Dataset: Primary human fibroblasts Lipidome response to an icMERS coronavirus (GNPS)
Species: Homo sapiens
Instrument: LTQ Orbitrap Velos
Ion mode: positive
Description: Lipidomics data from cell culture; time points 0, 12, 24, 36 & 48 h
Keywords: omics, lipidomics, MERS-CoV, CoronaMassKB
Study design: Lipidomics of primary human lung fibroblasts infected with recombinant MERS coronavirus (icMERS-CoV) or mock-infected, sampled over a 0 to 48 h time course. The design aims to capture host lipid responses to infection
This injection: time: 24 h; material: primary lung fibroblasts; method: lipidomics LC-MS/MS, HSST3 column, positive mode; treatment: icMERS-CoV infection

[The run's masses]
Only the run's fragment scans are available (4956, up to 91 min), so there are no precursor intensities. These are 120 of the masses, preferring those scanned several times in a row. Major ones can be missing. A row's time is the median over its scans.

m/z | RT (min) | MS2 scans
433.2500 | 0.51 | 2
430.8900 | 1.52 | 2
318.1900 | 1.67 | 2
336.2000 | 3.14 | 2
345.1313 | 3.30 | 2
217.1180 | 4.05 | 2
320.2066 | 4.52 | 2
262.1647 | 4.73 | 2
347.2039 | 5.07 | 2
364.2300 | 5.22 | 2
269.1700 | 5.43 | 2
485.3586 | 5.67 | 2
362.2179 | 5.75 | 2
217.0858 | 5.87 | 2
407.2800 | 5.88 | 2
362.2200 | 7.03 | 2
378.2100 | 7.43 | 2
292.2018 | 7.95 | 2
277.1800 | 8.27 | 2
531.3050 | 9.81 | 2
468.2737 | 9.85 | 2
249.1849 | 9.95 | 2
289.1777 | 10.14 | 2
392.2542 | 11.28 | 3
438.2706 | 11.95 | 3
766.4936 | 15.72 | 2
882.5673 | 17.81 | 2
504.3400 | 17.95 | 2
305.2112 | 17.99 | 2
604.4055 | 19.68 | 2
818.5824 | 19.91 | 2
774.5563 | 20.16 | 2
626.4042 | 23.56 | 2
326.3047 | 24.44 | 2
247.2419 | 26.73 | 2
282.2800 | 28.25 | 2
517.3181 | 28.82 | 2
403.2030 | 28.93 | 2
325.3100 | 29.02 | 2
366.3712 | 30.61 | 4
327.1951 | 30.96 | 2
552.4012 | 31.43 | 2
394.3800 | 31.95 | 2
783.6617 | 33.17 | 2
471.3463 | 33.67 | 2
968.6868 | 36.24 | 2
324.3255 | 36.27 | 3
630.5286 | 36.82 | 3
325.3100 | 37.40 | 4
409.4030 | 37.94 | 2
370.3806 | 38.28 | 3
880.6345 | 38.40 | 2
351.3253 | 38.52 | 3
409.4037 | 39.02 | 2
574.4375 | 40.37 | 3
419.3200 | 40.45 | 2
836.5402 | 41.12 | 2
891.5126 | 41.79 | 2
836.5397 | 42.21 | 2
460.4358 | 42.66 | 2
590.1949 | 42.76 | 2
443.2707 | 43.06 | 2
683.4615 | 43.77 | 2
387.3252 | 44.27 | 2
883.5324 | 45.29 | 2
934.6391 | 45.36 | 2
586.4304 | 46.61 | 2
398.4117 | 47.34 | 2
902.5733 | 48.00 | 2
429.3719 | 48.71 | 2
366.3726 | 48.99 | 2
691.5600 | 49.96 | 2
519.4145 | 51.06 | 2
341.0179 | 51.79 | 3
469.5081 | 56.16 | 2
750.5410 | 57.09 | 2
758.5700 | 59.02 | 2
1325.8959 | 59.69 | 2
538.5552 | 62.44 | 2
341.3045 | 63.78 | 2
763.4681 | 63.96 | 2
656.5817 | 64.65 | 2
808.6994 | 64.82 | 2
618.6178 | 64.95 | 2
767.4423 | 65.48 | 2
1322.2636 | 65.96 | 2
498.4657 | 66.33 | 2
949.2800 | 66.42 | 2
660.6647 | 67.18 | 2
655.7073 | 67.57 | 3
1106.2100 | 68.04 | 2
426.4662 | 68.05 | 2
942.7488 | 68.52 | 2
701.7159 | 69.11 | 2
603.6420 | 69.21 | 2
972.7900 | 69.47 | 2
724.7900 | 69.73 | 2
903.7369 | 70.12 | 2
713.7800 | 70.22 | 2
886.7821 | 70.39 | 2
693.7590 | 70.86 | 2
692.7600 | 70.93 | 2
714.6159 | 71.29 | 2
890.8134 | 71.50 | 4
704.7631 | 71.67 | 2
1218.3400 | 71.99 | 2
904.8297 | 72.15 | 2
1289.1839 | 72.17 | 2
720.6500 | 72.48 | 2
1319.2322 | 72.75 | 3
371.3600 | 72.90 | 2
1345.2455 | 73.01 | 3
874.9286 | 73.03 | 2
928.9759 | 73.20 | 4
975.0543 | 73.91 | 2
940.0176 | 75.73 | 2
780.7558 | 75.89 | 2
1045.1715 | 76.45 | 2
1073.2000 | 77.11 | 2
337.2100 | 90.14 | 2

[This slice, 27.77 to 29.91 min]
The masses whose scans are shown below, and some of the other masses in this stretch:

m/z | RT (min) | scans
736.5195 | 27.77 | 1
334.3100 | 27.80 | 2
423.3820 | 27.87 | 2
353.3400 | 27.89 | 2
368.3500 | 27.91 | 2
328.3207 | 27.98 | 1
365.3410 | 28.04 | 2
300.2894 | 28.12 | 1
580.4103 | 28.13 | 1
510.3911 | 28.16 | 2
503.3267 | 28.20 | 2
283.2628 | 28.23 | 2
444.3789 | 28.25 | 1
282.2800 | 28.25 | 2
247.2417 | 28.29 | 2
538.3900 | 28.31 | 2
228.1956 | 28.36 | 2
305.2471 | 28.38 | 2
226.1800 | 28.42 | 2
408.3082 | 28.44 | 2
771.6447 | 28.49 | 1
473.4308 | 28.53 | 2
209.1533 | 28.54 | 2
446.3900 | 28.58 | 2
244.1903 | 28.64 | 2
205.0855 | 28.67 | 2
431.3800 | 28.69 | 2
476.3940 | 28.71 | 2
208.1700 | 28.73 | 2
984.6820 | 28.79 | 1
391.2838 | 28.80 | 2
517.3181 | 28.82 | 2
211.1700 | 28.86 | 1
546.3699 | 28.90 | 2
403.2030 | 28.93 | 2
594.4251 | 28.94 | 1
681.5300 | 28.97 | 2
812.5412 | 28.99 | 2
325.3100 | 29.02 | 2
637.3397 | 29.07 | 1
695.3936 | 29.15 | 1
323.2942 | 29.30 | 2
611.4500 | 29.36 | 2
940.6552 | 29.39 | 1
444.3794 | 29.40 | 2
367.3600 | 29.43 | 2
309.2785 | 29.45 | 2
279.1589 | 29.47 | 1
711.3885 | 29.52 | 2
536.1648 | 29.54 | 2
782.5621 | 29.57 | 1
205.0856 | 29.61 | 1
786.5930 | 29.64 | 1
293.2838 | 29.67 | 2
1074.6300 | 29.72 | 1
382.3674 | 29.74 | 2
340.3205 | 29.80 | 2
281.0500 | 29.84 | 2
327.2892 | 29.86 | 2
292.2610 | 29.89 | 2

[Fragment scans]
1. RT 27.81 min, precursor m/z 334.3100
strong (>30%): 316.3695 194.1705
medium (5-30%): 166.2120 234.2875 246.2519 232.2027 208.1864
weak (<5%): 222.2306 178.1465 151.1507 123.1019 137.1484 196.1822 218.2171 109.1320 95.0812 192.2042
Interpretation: Composition C22H40NO+; not identified further. This scan alone may not settle the call. Some main peaks are unassigned, so the spectrum may be mixed.

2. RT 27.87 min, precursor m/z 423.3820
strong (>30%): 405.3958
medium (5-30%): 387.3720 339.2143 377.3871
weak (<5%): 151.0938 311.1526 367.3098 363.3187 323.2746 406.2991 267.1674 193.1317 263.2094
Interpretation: Composition C27H51O3+; not identified further. This scan alone may not settle the call. Some main peaks are unassigned, so the spectrum may be mixed.

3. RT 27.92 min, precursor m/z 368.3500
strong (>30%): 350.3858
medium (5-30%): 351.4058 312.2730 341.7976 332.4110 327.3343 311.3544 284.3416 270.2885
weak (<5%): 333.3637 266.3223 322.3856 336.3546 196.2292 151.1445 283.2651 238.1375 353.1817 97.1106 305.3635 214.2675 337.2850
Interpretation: Best ion formula, uncertain: C23H46NO2+. This scan alone may not settle the call.

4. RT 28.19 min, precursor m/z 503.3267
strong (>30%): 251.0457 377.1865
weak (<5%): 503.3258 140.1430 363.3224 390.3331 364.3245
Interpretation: Best ion formula, uncertain: C30H48O4P+. Likely class: Organic phosphoric acids and derivatives.
Ranked candidates for C30H47O4P [M+H]+:
  0.46 bis(4-nonylphenyl) hydrogen phosphate, CCCCCCCCCc1ccc(OP(=O)(O)Oc2ccc(CCCCCCCCC)cc2)cc1
  0.04 dinonyl (2-phenylphenyl) phosphate, CCCCCCCCCOP(=O)(OCCCCCCCCC)Oc1ccccc1-c1ccccc1
  0.03 bis[4-(6-methyloctan-3-yl)phenyl] hydrogen phosphate, CCC(C)CCC(CC)c1ccc(OP(=O)(O)Oc2ccc(C(CC)CCC(C)CC)cc2)cc1
  0.47 none of these
Fragment ions:
  251.0457: C12H12O4P+
  377.1865: C21H30O4P+
  503.3258: C30H48O4P+ precursor

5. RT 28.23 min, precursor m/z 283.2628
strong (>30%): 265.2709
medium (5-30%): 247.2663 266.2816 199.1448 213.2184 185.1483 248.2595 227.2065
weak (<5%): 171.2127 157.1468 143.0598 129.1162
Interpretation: Best ion formula, uncertain: C18H35O2+. Some main peaks are unassigned, so the spectrum may be mixed.

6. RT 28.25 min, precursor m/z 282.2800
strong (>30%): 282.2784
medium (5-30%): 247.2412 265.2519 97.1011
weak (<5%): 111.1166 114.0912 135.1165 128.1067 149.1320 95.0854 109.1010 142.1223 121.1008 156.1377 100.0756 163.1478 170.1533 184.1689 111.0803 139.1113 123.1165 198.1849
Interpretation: Tentatively the lipid FA 18:1 amide (C18H35NO, [M+H]+).
Fragment ions:
  95.0854: C7H11+
  97.1011: C7H13+
  100.0756: C5H10NO+
  109.1010: C8H13+
  111.0803: C7H11O+
  111.1166: C8H15+
  114.0912: C6H12NO+
  121.1008: C9H13+
  123.1165: C9H15+
  128.1067: C7H14NO+
  135.1165: C10H15+
  139.1113: C9H15O+
  142.1223: C8H16NO+
  149.1320: C11H17+
  156.1377: C9H18NO+
  170.1533: C10H20NO+
  184.1689: C11H22NO+ loss of C7H14
  198.1849: C12H24NO+ loss of C6H12
  247.2412: C18H31+ loss of H2O + NH3
  265.2519: C18H33O+ loss of NH3
  282.2784: C18H36NO+ precursor

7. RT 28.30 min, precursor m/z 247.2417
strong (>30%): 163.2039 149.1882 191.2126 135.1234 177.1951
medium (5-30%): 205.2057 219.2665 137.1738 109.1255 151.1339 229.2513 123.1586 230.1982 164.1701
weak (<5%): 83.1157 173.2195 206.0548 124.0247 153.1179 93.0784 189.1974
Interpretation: Composition C18H31+; not identified further. This scan alone may not settle the call. Some main peaks are unassigned, so the spectrum may be mixed.

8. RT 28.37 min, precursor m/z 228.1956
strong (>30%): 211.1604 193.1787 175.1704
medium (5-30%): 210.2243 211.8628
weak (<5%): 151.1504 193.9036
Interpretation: Best ion formula, uncertain: C13H26NO2+. This scan alone may not settle the call. Some main peaks are unassigned, so the spectrum may be mixed.

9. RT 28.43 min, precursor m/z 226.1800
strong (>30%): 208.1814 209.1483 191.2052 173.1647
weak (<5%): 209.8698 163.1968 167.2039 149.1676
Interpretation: Best ion formula, uncertain: C13H24NO2+. This scan alone may not settle the call. Some main peaks are unassigned, so the spectrum may be mixed.

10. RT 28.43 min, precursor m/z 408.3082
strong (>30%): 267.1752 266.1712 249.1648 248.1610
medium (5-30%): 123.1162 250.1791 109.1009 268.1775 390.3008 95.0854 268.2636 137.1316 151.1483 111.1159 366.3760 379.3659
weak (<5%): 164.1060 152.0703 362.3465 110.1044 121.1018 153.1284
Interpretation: Fragments with one fitting formula: 151.1483 C11H19+, 137.1316 C10H17+, 123.1162 C9H15+, 111.1159 C8H15+, 109.1009 C8H13+, 95.0854 C7H11+. Formula: undetermined. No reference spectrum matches.

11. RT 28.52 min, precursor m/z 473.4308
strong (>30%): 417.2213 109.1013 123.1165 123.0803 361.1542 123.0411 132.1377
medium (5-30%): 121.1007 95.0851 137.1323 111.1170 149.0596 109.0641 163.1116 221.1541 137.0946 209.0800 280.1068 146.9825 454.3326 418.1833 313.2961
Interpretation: Fragments with one fitting formula: 137.1323 C10H17+, 132.1377 C7H18NO+, 123.1165 C9H15+, 121.1007 C9H13+, 111.1170 C8H15+, 109.1013 C8H13+, 95.0851 C7H11+. Formula: undetermined. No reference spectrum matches.

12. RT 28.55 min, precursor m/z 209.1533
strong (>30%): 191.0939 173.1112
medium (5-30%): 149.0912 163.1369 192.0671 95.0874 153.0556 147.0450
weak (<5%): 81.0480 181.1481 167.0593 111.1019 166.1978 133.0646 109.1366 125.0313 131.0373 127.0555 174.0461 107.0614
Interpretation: Composition C13H21O2+; not identified further. This scan alone may not settle the call. Some main peaks are unassigned, so the spectrum may be mixed.

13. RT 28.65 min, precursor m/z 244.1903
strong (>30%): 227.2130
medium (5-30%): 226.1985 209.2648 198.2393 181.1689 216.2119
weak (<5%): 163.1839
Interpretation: Composition C13H26NO3+; not identified further. This scan alone may not settle the call. Some main peaks are unassigned, so the spectrum may be mixed.

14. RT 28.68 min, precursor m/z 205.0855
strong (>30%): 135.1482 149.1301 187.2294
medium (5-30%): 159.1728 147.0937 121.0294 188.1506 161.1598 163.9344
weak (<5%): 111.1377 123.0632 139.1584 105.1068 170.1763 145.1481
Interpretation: Composition C12H13O3+; not identified further. This scan alone may not settle the call. Some main peaks are unassigned, so the spectrum may be mixed.

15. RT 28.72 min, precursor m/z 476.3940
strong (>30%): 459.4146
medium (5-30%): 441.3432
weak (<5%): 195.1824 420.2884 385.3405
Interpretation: Best ion formula, uncertain: C26H54NO6+. This scan alone may not settle the call. Some main peaks are unassigned, so the spectrum may be mixed.

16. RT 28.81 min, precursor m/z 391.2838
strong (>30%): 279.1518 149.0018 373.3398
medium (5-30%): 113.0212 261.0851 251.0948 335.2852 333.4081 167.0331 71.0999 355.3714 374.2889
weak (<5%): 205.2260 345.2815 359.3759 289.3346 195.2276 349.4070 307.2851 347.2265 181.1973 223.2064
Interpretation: Best ion formula, uncertain: C24H39O4+. Some main peaks are unassigned, so the spectrum may be mixed.

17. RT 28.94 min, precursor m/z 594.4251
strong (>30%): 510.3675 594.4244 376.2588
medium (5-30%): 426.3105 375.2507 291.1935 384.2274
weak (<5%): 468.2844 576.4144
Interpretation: Candidate ion formulas, none certain: C36H56N3O4+ 0.31. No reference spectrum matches.

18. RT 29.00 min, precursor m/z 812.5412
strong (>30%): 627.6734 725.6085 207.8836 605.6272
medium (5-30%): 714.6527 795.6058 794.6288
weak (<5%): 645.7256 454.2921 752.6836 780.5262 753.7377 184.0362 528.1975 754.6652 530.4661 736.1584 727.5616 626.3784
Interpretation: Best ion formula, uncertain: C44H79NO10P+. Some main peaks are unassigned, so the spectrum may be mixed.

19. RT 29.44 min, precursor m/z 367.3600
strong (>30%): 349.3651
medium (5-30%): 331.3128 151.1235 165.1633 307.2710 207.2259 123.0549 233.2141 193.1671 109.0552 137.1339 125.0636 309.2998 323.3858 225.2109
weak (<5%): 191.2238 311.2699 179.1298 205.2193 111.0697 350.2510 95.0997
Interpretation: Fragments with one fitting formula: 165.1633 C12H21+, 151.1235 C9H15N2+. Formula: undetermined. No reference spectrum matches.

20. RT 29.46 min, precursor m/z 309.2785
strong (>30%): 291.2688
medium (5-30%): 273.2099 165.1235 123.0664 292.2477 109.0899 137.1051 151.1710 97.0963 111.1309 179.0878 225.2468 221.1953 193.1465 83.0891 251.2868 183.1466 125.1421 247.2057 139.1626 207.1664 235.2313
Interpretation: Mass differences fit H2O to 291.2688. Candidate ion formulas, none certain: C20H37O2+ 0.60. Top candidate: [M+H]+ of C20H36O2. If C20H37O2+: fragment formulas: 291.2688 C20H35O+, 247.2057 C17H27O+. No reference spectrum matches.

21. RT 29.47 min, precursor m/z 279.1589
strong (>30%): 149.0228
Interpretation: [M+H]+ of C16H22O4; a weak lead is Dibutyl phthalate, CCCCOC(=O)c1ccccc1C(=O)OCCCC or something close to it. Likely class: Benzene and substituted derivatives.
Fragment ions:
  149.0228: C8H5O3+

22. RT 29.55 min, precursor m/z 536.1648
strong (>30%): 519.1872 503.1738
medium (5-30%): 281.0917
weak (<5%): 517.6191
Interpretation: Likely siloxane background ion. This scan alone may not settle the call.

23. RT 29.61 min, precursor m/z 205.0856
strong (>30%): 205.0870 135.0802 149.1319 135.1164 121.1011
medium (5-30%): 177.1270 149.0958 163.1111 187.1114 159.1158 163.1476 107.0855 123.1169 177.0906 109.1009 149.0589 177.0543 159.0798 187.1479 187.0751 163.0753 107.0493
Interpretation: Composition C12H13O3+; not identified further.

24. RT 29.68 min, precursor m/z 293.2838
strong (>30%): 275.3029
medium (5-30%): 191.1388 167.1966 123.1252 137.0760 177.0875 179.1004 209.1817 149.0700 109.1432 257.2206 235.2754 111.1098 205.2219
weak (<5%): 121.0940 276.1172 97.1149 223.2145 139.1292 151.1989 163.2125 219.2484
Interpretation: Composition C20H37O+; not identified further. This scan alone may not settle the call. Some main peaks are unassigned, so the spectrum may be mixed.

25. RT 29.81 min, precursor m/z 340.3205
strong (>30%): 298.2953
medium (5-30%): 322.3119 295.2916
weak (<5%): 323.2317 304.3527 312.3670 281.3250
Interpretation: Best ion formula, uncertain: C21H42NO2+. Some main peaks are unassigned, so the spectrum may be mixed.

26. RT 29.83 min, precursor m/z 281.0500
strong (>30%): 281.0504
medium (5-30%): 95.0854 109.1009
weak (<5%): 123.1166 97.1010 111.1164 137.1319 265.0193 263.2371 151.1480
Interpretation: Formula: undetermined. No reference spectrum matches.

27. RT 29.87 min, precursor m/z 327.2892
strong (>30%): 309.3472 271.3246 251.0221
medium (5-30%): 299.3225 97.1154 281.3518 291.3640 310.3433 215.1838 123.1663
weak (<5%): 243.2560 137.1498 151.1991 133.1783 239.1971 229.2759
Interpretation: Composition C20H39O3+; not identified further. This scan alone may not settle the call. Some main peaks are unassigned, so the spectrum may be mixed.

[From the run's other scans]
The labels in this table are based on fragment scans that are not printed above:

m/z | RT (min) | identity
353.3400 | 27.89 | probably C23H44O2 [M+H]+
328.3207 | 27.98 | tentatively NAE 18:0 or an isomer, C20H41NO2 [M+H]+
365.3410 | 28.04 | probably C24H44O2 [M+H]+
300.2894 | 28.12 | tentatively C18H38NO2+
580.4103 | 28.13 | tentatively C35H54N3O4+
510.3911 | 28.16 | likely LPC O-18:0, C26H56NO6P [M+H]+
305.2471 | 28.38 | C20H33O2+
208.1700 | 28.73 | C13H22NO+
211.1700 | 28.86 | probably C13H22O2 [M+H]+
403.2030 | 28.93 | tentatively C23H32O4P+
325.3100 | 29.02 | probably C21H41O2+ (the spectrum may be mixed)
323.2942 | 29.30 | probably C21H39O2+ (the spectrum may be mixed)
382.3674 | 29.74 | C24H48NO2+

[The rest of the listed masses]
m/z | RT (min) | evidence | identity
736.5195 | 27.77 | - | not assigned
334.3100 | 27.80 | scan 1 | probably C22H40NO+ (the spectrum may be mixed)
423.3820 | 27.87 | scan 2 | probably C27H51O3+ (the spectrum may be mixed)
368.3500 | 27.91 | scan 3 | tentatively C23H46NO2+
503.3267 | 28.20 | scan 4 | tentatively C30H48O4P+
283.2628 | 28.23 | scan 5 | tentatively C18H35O2+ (the spectrum may be mixed)
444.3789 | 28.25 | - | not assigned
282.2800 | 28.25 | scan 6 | tentatively FA 18:1 amide, C18H35NO [M+H]+, usually a lab contaminant
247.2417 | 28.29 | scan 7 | probably C18H31+ (the spectrum may be mixed)
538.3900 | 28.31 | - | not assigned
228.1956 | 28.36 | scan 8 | tentatively C13H26NO2+ (the spectrum may be mixed)
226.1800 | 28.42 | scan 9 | tentatively C13H24NO2+ (the spectrum may be mixed)
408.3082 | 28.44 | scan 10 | not assigned
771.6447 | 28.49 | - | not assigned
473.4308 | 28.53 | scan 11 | not assigned
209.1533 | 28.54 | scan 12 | probably C13H21O2+ (the spectrum may be mixed)
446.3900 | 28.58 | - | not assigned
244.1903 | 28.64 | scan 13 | probably C13H26NO3+ (the spectrum may be mixed)
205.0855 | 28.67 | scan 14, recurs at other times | probably C12H13O3+ (the spectrum may be mixed) (perhaps background, or a peak's tail)
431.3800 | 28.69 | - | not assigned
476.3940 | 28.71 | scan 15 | tentatively C26H54NO6+ (the spectrum may be mixed)
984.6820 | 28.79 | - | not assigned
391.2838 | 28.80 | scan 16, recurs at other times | tentatively C24H39O4+ (the spectrum may be mixed) (perhaps background, or a peak's tail)
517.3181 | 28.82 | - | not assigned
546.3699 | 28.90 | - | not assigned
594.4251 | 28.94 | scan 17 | not assigned
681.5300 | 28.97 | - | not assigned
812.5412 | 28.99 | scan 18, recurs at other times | tentatively C44H79NO10P+ (the spectrum may be mixed) (perhaps background, or a peak's tail)
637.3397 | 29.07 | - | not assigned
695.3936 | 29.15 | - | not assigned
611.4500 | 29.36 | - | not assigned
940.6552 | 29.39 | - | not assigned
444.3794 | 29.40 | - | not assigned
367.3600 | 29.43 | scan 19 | not assigned
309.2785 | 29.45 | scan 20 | not assigned
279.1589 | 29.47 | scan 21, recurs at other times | tentatively Dibutyl phthalate or an isomer, C16H22O4 [M+H]+, usually a lab contaminant (perhaps background, or a peak's tail)
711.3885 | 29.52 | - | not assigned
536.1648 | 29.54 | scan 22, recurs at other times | probably a siloxane background ion (perhaps background, or a peak's tail)
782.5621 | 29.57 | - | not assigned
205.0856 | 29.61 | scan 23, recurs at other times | probably C12H13O3+ (perhaps background, or a peak's tail)
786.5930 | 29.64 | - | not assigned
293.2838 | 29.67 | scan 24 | probably C20H37O+ (the spectrum may be mixed)
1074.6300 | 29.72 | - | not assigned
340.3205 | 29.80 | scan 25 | tentatively C21H42NO2+ (the spectrum may be mixed)
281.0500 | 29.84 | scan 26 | not assigned
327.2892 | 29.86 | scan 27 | probably C20H39O3+ (the spectrum may be mixed)
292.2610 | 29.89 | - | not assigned